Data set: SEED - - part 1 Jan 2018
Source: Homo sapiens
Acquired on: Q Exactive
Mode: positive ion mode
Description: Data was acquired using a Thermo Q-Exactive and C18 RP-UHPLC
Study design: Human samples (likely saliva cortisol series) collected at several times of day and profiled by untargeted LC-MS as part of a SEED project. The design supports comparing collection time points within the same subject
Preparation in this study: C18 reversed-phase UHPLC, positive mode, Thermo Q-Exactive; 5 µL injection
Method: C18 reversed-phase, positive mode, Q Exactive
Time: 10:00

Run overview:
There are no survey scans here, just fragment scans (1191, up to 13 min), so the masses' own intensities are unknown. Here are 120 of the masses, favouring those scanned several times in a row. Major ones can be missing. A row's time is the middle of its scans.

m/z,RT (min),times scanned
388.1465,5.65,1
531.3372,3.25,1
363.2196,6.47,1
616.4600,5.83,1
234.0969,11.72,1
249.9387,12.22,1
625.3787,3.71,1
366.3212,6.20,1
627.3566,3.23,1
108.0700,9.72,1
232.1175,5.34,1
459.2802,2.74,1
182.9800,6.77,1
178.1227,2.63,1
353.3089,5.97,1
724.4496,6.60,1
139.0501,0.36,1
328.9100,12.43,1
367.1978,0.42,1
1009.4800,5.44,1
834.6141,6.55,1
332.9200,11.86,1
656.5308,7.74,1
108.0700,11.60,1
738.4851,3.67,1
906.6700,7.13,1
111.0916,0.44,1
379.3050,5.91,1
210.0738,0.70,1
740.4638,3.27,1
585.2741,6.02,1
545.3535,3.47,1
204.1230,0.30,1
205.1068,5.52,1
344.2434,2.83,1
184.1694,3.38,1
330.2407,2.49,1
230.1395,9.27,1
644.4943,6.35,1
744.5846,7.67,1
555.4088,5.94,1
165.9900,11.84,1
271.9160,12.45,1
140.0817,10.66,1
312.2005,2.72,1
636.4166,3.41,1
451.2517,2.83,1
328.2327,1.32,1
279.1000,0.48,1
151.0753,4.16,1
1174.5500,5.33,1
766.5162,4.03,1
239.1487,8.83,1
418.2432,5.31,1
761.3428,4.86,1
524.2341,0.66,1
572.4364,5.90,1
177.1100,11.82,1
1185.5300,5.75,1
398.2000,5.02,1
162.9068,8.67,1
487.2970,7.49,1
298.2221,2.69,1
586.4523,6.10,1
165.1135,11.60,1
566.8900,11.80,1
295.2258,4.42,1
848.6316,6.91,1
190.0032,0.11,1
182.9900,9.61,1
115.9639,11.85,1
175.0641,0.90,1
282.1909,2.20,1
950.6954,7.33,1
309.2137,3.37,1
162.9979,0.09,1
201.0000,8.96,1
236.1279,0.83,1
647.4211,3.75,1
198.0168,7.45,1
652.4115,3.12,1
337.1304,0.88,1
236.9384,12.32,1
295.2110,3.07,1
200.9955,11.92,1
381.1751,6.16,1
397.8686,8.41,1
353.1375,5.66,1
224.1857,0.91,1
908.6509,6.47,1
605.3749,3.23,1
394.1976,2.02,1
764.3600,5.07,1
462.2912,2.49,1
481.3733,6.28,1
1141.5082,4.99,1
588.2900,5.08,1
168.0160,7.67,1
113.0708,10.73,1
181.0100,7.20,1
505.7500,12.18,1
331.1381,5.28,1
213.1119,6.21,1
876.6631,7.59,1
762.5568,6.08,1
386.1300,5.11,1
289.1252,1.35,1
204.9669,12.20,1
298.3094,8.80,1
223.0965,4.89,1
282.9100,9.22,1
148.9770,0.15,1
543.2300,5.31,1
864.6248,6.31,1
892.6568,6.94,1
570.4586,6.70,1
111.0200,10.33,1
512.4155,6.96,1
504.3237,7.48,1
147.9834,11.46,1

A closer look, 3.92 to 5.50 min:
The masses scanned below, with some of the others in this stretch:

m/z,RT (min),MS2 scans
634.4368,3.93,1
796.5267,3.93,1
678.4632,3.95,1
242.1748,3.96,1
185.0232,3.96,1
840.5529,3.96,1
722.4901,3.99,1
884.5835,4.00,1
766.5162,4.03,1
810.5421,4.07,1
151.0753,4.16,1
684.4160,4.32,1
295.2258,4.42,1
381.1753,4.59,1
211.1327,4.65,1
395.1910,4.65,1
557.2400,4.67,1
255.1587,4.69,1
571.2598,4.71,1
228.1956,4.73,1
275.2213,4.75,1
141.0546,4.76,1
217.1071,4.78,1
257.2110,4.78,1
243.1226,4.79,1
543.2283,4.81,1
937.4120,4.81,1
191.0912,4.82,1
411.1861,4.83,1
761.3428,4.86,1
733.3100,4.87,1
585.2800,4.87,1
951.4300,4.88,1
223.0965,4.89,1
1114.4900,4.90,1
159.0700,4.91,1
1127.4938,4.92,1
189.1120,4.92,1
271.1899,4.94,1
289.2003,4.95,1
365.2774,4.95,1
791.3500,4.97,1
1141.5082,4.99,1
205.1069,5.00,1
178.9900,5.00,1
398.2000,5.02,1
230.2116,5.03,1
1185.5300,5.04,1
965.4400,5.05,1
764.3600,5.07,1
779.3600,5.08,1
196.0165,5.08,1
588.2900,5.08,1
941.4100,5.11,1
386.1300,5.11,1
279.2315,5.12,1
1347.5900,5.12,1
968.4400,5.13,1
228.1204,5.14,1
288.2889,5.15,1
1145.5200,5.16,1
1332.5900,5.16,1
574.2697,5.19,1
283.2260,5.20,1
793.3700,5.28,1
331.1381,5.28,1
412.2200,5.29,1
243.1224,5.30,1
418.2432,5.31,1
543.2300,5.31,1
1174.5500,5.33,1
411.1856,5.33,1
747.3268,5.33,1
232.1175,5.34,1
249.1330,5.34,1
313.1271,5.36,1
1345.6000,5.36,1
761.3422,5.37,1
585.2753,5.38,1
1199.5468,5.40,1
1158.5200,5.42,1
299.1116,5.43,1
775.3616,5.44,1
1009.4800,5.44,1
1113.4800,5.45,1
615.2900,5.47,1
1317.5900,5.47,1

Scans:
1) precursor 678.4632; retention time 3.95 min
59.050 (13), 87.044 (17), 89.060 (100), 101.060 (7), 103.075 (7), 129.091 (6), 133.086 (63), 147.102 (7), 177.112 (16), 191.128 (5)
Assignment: C31H68NO14+; most likely C31H64O14 as [M+NH4]+. No structure assigned.
Assigned peaks:
- 191.128 C9H19O4+
- 177.112 C8H17O4+
- 147.102 C7H15O3+
- 133.086 C6H13O3+
- 129.091 C7H13O2+
- 103.075 C5H11O2+
- 101.060 C5H9O2+
- 89.060 C4H9O2+
- 87.044 C4H7O2+
- 59.050 C3H7O+

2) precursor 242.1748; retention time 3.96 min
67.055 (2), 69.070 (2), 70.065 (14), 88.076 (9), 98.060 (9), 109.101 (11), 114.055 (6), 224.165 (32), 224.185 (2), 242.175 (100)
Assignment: Composition C13H24NO3+; not identified further.
Assigned peaks:
- 242.175 C13H24NO3+ precursor
- 224.165 C13H22NO2+
- 114.055 C5H8NO2+
- 109.101 C8H13+
- 98.060 C5H8NO+
- 88.076 C4H10NO+
- 70.065 C4H8N+
- 69.070 C5H9+
- 67.055 C5H7+

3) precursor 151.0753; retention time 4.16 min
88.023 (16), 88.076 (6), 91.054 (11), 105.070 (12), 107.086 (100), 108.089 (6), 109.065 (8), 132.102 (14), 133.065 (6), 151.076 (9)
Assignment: C9H11O2+; most likely C9H10O2 as [M+H]+. No structure assigned. Likely class: Benzene and substituted derivatives.
Chance of each structure for C9H10O2 [M+H]+:
- 0.21 3,4-Dimethylbenzoic acid, Cc1ccc(C(=O)O)cc1C
- 0.08 2,3-dimethylbenzoic acid, Cc1cccc(C(=O)O)c1C
- 0.08 3,5-dimethylbenzoic acid, Cc1cc(C)cc(C(=O)O)c1
- 0.05 2,4-dimethylbenzoic acid, Cc1ccc(C(=O)O)c(C)c1
- 0.58 other
Assigned peaks:
- 151.076 C9H11O2+ precursor
- 133.065 C9H9O+
- 109.065 C7H9O+
- 107.086 C8H11+
- 105.070 C8H9+
- 91.054 C7H7+

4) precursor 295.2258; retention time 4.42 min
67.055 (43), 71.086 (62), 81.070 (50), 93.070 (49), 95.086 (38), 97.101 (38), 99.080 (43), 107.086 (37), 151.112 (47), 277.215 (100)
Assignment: Composition C18H31O3+; not identified further. Likely class: Fatty Acyls.
Assigned peaks:
- 277.215 C18H29O2+
- 151.112 C10H15O+
- 107.086 C8H11+
- 99.080 C6H11O+
- 97.101 C7H13+
- 95.086 C7H11+
- 93.070 C7H9+
- 81.070 C6H9+
- 71.086 C5H11+
- 67.055 C5H7+

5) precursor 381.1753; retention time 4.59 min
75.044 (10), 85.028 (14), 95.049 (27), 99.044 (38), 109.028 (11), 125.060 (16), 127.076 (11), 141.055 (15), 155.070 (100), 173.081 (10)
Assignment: Composition C16H29O10+; not identified further.
Assigned peaks:
- 173.081 C8H13O4+
- 155.070 C8H11O3+
- 141.055 C7H9O3+
- 127.076 C7H11O2+
- 125.060 C7H9O2+
- 109.028 C6H5O2+
- 99.044 C5H7O2+
- 95.049 C6H7O+
- 85.028 C4H5O2+
- 75.044 C3H7O2+

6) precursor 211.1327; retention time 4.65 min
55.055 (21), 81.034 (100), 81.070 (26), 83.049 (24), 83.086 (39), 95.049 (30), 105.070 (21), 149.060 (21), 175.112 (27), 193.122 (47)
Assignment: Composition C12H19O3+; not identified further.
Assigned peaks:
- 193.122 C12H17O2+
- 175.112 C12H15O+
- 149.060 C9H9O2+
- 105.070 C8H9+
- 95.049 C6H7O+
- 83.086 C6H11+
- 83.049 C5H7O+
- 81.070 C6H9+
- 81.034 C5H5O+
- 55.055 C4H7+

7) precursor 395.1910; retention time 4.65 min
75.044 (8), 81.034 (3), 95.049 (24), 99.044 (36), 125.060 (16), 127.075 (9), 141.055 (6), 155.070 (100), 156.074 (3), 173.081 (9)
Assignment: C17H31O10+; most likely C17H30O10 as [M+H]+. No structure assigned.
Chance of each structure for C17H30O10 [M+H]+:
- 0.10 COCC1OC(OC2C3COC(O3)C(OC)C2OC)C(OC)C(OC)C1O (in silico)
- 0.03 COCC1OC(OC2C3COC(O3)C(O)C2OC)C(OC)C(OC)C1OC (in silico)
- 0.03 COCC1OC(OC2C=C(OC)C(O)OC2CO)C(OC)C(OC)C1OC
- 0.03 COCC1OC(OC2C3COC(O3)C(OC)C2OC)C(O)C(OC)C1OC (in silico)
- 0.81 other
Assigned peaks:
- 173.081 C8H13O4+
- 155.070 C8H11O3+
- 141.055 C7H9O3+
- 127.075 C7H11O2+
- 125.060 C7H9O2+
- 99.044 C5H7O2+
- 95.049 C6H7O+
- 75.044 C3H7O2+

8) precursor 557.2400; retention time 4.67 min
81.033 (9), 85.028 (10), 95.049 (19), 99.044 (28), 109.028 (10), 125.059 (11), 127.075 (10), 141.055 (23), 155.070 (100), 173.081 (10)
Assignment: Composition C23H41O15+; not identified further.
Assigned peaks:
- 173.081 C8H13O4+
- 155.070 C8H11O3+
- 141.055 C7H9O3+
- 127.075 C7H11O2+
- 125.059 C7H9O2+
- 109.028 C6H5O2+
- 99.044 C5H7O2+
- 95.049 C6H7O+
- 85.028 C4H5O2+
- 81.033 C5H5O+

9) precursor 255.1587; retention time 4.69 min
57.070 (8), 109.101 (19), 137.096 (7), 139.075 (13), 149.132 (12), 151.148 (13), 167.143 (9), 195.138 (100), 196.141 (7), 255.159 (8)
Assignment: Composition C14H23O4+; not identified further.
Assigned peaks:
- 255.159 C14H23O4+ precursor
- 195.138 C12H19O2+
- 167.143 C11H19O+
- 151.148 C11H19+
- 149.132 C11H17+
- 139.075 C8H11O2+
- 137.096 C9H13O+
- 109.101 C8H13+
- 57.070 C4H9+

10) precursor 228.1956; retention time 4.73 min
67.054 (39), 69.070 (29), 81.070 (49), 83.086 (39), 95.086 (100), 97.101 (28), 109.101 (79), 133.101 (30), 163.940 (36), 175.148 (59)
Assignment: Composition C13H26NO2+; not identified further.
Assigned peaks:
- 175.148 C13H19+
- 133.101 C10H13+
- 109.101 C8H13+
- 97.101 C7H13+
- 95.086 C7H11+
- 83.086 C6H11+
- 81.070 C6H9+
- 69.070 C5H9+
- 67.054 C5H7+

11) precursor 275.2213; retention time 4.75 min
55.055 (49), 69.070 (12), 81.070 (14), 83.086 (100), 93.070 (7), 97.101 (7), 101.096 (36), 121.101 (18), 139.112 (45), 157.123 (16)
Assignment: C15H31O4+; most likely C15H30O4 as [M+H]+. No structure assigned.
Chance of each structure for C15H30O4 [M+H]+:
- 0.29 9-(6-hydroxyhexoxy)nonanoic acid, O=C(O)CCCCCCCCOCCCCCCO
- 0.13 6-hydroxyhexyl 9-hydroxynonanoate, O=C(CCCCCCCCO)OCCCCCCO
- 0.58 other
Assigned peaks:
- 157.123 C9H17O2+
- 139.112 C9H15O+
- 121.101 C9H13+
- 101.096 C6H13O+
- 97.101 C7H13+
- 93.070 C7H9+
- 83.086 C6H11+
- 81.070 C6H9+
- 69.070 C5H9+
- 55.055 C4H7+

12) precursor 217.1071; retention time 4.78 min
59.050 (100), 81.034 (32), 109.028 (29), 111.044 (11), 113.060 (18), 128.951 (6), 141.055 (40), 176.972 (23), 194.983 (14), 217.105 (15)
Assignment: Composition C10H17O5+; not identified further.
Assigned peaks:
- 217.105 C10H17O5+ precursor
- 141.055 C7H9O3+
- 113.060 C6H9O2+
- 111.044 C6H7O2+
- 109.028 C6H5O2+
- 81.034 C5H5O+
- 59.050 C3H7O+

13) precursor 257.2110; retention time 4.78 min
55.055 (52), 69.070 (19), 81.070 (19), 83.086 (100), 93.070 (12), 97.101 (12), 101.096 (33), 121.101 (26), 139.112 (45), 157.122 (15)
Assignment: Appears at about the same time as scan 11, and the two masses fit one molecule, C15H30O4, as [M+H]+ there and [M+H-H2O]+ here. That would make the ion C15H29O3+.
Chance of each structure for C15H28O3 [M+H]+:
- 0.47 1,8-dioxacycloheptadecan-9-one, O=C1CCCCCCCCOCCCCCCO1
- 0.03 C=CCCCCCCC(=O)OCCCCCCO (in silico)
- 0.50 other
Assigned peaks:
- 157.122 C9H17O2+
- 139.112 C9H15O+
- 121.101 C9H13+
- 101.096 C6H13O+
- 97.101 C7H13+
- 93.070 C7H9+
- 83.086 C6H11+
- 81.070 C6H9+
- 69.070 C5H9+
- 55.055 C4H7+

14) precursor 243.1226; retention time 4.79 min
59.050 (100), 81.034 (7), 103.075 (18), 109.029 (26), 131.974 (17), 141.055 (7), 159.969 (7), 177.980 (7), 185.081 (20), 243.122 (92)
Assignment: Composition C12H19O5+; not identified further.
Assigned peaks:
- 243.122 C12H19O5+ precursor
- 185.081 C9H13O4+
- 141.055 C7H9O3+
- 109.029 C6H5O2+
- 103.075 C5H11O2+
- 81.034 C5H5O+
- 59.050 C3H7O+

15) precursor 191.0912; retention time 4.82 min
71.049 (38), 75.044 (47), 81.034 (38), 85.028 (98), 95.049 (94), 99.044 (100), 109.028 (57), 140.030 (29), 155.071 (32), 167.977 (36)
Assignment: Composition C8H15O5+; not identified further.
Chance of each structure:
- 0.06 COCC1OC(O)C(OC)C(O)C1O as [M+H-H2O]+
- 0.03 2,4-dimethoxy-6,8-dioxabicyclo[3.2.1]octan-3-ol, COC1C2COC(O2)C(OC)C1O as [M+H]+
- 0.03 3,6-di-O-methyl-glucose, COCC1OC(O)C(O)C(OC)C1O as [M+H-H2O]+
- 0.88 other
Assigned peaks:
- 155.071 C8H11O3+
- 109.028 C6H5O2+
- 99.044 C5H7O2+
- 95.049 C6H7O+
- 85.028 C4H5O2+
- 81.034 C5H5O+
- 75.044 C3H7O2+
- 71.049 C4H7O+

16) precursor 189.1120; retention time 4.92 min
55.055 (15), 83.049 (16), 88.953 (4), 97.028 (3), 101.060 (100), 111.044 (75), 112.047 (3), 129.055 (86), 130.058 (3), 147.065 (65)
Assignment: Composition C9H17O4+; not identified further. Likely class: Fatty Acyls.
Assigned peaks:
- 147.065 C6H11O4+
- 129.055 C6H9O3+
- 111.044 C6H7O2+
- 101.060 C5H9O2+
- 83.049 C5H7O+
- 55.055 C4H7+

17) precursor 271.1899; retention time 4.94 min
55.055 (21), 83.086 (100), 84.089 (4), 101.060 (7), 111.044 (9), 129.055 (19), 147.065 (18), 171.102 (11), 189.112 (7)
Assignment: Likely 6-O-[(Z)-hex-3-enyl] 1-O-propyl hexanedioate, CCC=CCCOC(=O)CCCCC(=O)OCCC (C15H26O4, [M+H]+). Likely class: Fatty Acyls.
Chance of each structure for C15H26O4 [M+H]+:
- 0.72 6-O-[(Z)-hex-3-enyl] 1-O-propyl hexanedioate, CCC=CCCOC(=O)CCCCC(=O)OCCC
- 0.28 other
Assigned peaks:
- 189.112 C9H17O4+ from *OC(=O)CCCCC(=O)OCCC
- 171.102 C9H15O3+ from *C(=O)CCCCC(=O)OCCC
- 147.065 C6H11O4+
- 129.055 C6H9O3+
- 111.044 C6H7O2+
- 101.060 C5H9O2+ from *CC(=O)OCCC
- 83.086 C6H11+ from *CCC=CCC
- 55.055 C4H7+ from *C=CCC

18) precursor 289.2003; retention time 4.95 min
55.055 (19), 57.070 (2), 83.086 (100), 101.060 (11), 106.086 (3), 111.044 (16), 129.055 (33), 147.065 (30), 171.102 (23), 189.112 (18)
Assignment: Best ion formula, uncertain: C15H29O5+.
Assigned peaks:
- 189.112 C9H17O4+
- 171.102 C9H15O3+
- 147.065 C6H11O4+
- 129.055 C6H9O3+
- 111.044 C6H7O2+
- 101.060 C5H9O2+
- 83.086 C6H11+
- 55.055 C4H7+

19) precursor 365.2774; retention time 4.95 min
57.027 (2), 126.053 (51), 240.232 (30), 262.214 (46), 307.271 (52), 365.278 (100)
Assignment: Lauramidopropyl betaine, CCCCCCCCCCCC(=O)NCCC[N+](C)(C)CC(=O)[O-] or a close isomer (C19H38N2O3, [M+Na]+).
Assigned peaks:
- 365.278 C19H38N2NaO3+ precursor
- 307.271 C17H36N2NaO+
- 262.214 C15H29NNaO+
- 240.232 C15H30NO+
- 126.053 C4H9NNaO2+

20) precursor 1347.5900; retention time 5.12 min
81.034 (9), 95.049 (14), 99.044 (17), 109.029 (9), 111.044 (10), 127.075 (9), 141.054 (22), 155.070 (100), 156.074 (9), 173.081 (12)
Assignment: Low-mass fragments fit 155.070 C8H11O3+, 127.075 C7H11O2+, 111.044 C6H7O2+, 109.029 C6H5O2+, 99.044 C5H7O2+, 95.049 C6H7O+, 81.034 C5H5O+.

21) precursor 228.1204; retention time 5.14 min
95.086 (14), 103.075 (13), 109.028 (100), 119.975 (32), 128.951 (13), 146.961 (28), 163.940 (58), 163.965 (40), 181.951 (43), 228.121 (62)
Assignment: Unassigned.

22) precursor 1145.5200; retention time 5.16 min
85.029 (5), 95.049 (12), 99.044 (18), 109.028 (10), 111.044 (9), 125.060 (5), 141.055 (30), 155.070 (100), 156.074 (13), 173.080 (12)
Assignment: Low-mass fragments fit 155.070 C8H11O3+, 141.055 C7H9O3+, 125.060 C7H9O2+, 95.049 C6H7O+, 85.029 C4H5O2+.

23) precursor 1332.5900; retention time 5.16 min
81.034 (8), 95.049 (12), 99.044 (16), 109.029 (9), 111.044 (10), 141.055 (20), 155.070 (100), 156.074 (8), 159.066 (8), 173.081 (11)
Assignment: Low-mass fragments fit 155.070 C8H11O3+, 109.029 C6H5O2+, 99.044 C5H7O2+, 81.034 C5H5O+.

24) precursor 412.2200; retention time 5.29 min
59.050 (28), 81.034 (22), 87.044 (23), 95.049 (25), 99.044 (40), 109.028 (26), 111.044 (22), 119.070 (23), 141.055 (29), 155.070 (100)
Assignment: C17H34NO10+; most likely C17H30O10 as [M+NH4]+. No structure assigned.
Assigned peaks:
- 155.070 C8H11O3+
- 141.055 C7H9O3+
- 119.070 C5H11O3+
- 111.044 C6H7O2+
- 109.028 C6H5O2+
- 99.044 C5H7O2+
- 95.049 C6H7O+
- 87.044 C4H7O2+
- 81.034 C5H5O+
- 59.050 C3H7O+

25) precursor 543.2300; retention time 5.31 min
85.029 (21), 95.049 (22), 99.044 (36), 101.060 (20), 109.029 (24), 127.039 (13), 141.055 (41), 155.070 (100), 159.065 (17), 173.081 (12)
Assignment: Low-mass fragments fit 155.070 C8H11O3+, 109.029 C6H5O2+, 101.060 C5H9O2+, 99.044 C5H7O2+, 95.049 C6H7O+, 85.029 C4H5O2+. Formula candidates: C23H35N4O11+ 0.09.

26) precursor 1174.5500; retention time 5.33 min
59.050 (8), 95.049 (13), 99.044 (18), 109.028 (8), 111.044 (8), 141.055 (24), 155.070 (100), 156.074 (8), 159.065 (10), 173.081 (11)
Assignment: Low-mass fragments fit 155.070 C8H11O3+, 141.055 C7H9O3+, 109.028 C6H5O2+, 59.050 C3H7O+.

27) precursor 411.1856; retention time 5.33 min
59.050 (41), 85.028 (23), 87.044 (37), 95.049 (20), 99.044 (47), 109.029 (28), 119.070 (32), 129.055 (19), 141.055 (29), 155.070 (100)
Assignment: Best ion formula, uncertain: C17H31O11+.
Assigned peaks:
- 155.070 C8H11O3+
- 141.055 C7H9O3+
- 129.055 C6H9O3+
- 119.070 C5H11O3+
- 109.029 C6H5O2+
- 99.044 C5H7O2+
- 95.049 C6H7O+
- 87.044 C4H7O2+
- 85.028 C4H5O2+
- 59.050 C3H7O+

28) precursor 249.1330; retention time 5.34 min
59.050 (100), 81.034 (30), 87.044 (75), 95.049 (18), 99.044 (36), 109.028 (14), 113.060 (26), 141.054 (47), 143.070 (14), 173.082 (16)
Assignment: Best ion formula, uncertain: C11H21O6+.
Assigned peaks:
- 173.082 C8H13O4+
- 143.070 C7H11O3+
- 113.060 C6H9O2+
- 109.028 C6H5O2+
- 99.044 C5H7O2+
- 95.049 C6H7O+
- 87.044 C4H7O2+
- 81.034 C5H5O+
- 59.050 C3H7O+

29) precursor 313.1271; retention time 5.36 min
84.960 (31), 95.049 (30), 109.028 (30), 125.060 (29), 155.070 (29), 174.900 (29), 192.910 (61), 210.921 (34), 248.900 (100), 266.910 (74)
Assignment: Low-mass fragments fit 155.070 C8H11O3+, 125.060 C7H9O2+, 109.028 C6H5O2+, 95.049 C6H7O+.

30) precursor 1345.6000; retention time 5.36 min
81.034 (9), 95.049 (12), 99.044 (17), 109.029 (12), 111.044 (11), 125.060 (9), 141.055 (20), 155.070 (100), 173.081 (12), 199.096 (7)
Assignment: Low-mass fragments fit 155.070 C8H11O3+, 111.044 C6H7O2+, 109.029 C6H5O2+, 99.044 C5H7O2+, 95.049 C6H7O+, 81.034 C5H5O+.

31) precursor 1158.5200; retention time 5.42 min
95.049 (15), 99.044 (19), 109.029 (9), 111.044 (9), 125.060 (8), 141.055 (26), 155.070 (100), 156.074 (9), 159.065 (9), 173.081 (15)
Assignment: Low-mass fragments fit 155.070 C8H11O3+, 141.055 C7H9O3+, 111.044 C6H7O2+, 109.029 C6H5O2+, 99.044 C5H7O2+.

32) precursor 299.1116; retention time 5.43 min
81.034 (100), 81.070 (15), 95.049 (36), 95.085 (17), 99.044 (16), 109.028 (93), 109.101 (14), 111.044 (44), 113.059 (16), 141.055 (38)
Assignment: Best ion formula, uncertain: C14H19O7+.
Assigned peaks:
- 141.055 C7H9O3+
- 113.059 C6H9O2+
- 111.044 C6H7O2+
- 109.101 C8H13+
- 109.028 C6H5O2+
- 99.044 C5H7O2+
- 95.085 C7H11+
- 95.049 C6H7O+
- 81.070 C6H9+
- 81.034 C5H5O+

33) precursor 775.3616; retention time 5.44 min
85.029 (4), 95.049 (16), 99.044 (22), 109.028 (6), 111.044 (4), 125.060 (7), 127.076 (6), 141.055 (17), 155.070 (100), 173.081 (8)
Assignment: Low-mass fragments fit 155.070 C8H11O3+, 141.055 C7H9O3+, 127.076 C7H11O2+, 109.028 C6H5O2+.

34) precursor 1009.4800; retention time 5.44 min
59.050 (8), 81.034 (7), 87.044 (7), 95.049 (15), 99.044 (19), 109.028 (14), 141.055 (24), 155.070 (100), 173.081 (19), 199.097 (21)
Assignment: Low-mass fragments fit 155.070 C8H11O3+, 99.044 C5H7O2+, 95.049 C6H7O+, 87.044 C4H7O2+, 81.034 C5H5O+, 59.050 C3H7O+.

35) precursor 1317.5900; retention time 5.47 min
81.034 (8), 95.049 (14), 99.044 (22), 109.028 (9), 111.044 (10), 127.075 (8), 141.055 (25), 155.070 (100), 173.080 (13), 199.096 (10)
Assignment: Low-mass fragments fit 155.070 C8H11O3+, 141.055 C7H9O3+, 111.044 C6H7O2+, 109.028 C6H5O2+, 99.044 C5H7O2+, 95.049 C6H7O+, 81.034 C5H5O+.

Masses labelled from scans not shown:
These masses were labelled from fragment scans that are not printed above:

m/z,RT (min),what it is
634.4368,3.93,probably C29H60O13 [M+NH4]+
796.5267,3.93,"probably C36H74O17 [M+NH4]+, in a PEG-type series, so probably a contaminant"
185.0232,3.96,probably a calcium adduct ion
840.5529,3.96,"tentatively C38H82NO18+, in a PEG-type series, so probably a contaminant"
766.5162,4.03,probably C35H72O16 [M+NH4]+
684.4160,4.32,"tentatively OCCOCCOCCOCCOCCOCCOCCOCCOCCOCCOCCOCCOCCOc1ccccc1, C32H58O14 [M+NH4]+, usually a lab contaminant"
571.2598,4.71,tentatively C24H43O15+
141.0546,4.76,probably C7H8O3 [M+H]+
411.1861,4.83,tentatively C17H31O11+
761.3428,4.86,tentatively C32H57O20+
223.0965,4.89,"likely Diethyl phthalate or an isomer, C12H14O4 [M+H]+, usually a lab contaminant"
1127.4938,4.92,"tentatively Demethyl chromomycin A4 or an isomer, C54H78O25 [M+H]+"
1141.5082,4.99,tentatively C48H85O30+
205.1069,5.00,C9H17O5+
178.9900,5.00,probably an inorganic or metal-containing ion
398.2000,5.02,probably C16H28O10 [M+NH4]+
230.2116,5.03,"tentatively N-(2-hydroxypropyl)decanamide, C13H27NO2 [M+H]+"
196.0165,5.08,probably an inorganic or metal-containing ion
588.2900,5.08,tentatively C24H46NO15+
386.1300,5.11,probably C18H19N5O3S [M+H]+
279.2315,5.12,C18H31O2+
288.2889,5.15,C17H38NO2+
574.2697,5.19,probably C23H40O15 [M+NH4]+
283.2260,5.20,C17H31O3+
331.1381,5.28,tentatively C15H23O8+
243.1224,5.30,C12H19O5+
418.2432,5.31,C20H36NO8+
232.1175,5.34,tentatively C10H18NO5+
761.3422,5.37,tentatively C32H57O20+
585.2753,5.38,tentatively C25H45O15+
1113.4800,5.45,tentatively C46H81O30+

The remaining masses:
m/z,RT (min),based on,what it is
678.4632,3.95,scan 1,probably C31H64O14 [M+NH4]+
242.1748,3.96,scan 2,C13H24NO3+
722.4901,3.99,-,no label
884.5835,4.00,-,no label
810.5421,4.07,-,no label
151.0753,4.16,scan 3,probably C9H10O2 [M+H]+
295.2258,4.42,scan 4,C18H31O3+
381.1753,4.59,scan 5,C16H29O10+
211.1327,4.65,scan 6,C12H19O3+
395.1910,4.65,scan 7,probably C17H30O10 [M+H]+
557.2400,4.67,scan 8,C23H41O15+
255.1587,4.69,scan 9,C14H23O4+
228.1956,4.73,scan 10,C13H26NO2+
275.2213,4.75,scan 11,probably C15H30O4 [M+H]+
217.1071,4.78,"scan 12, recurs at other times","C10H17O5+ (perhaps background, or a peak's tail)"
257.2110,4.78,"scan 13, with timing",probably [M+H-H2O]+ of the molecule that gives 275.2213 (C15H30O4)
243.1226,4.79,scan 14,C12H19O5+
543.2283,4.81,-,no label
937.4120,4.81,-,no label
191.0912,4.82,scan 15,C8H15O5+
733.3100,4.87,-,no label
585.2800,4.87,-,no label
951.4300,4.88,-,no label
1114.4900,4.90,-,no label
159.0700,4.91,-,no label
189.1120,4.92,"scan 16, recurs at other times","C9H17O4+ (perhaps background, or a peak's tail)"
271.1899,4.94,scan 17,"likely 6-O-[(Z)-hex-3-enyl] 1-O-propyl hexanedioate, C15H26O4 [M+H]+"
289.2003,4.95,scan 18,tentatively C15H29O5+
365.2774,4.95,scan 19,"Lauramidopropyl betaine or an isomer, C19H38N2O3 [M+Na]+, usually a lab contaminant"
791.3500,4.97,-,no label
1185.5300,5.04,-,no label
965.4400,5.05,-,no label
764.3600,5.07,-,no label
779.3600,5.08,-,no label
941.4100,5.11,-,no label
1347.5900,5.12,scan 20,no label
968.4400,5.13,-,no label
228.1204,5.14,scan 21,no label
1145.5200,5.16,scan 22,no label
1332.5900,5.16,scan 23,no label
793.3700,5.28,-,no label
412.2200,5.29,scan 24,probably C17H30O10 [M+NH4]+
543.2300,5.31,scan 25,no label
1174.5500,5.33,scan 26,no label
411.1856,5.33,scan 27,tentatively C17H31O11+
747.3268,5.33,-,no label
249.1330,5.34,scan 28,tentatively C11H21O6+
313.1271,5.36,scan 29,no label
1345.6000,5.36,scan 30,no label
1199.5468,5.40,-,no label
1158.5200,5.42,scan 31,no label
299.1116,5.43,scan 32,tentatively C14H19O7+
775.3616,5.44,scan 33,no label
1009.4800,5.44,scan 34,no label
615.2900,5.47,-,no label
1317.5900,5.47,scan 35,no label

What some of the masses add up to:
- At 4.75 min, 2 masses probably come from one molecule, C15H30O4: 275.2213 [M+H]+ and 257.2110 [M+H-H2O]+.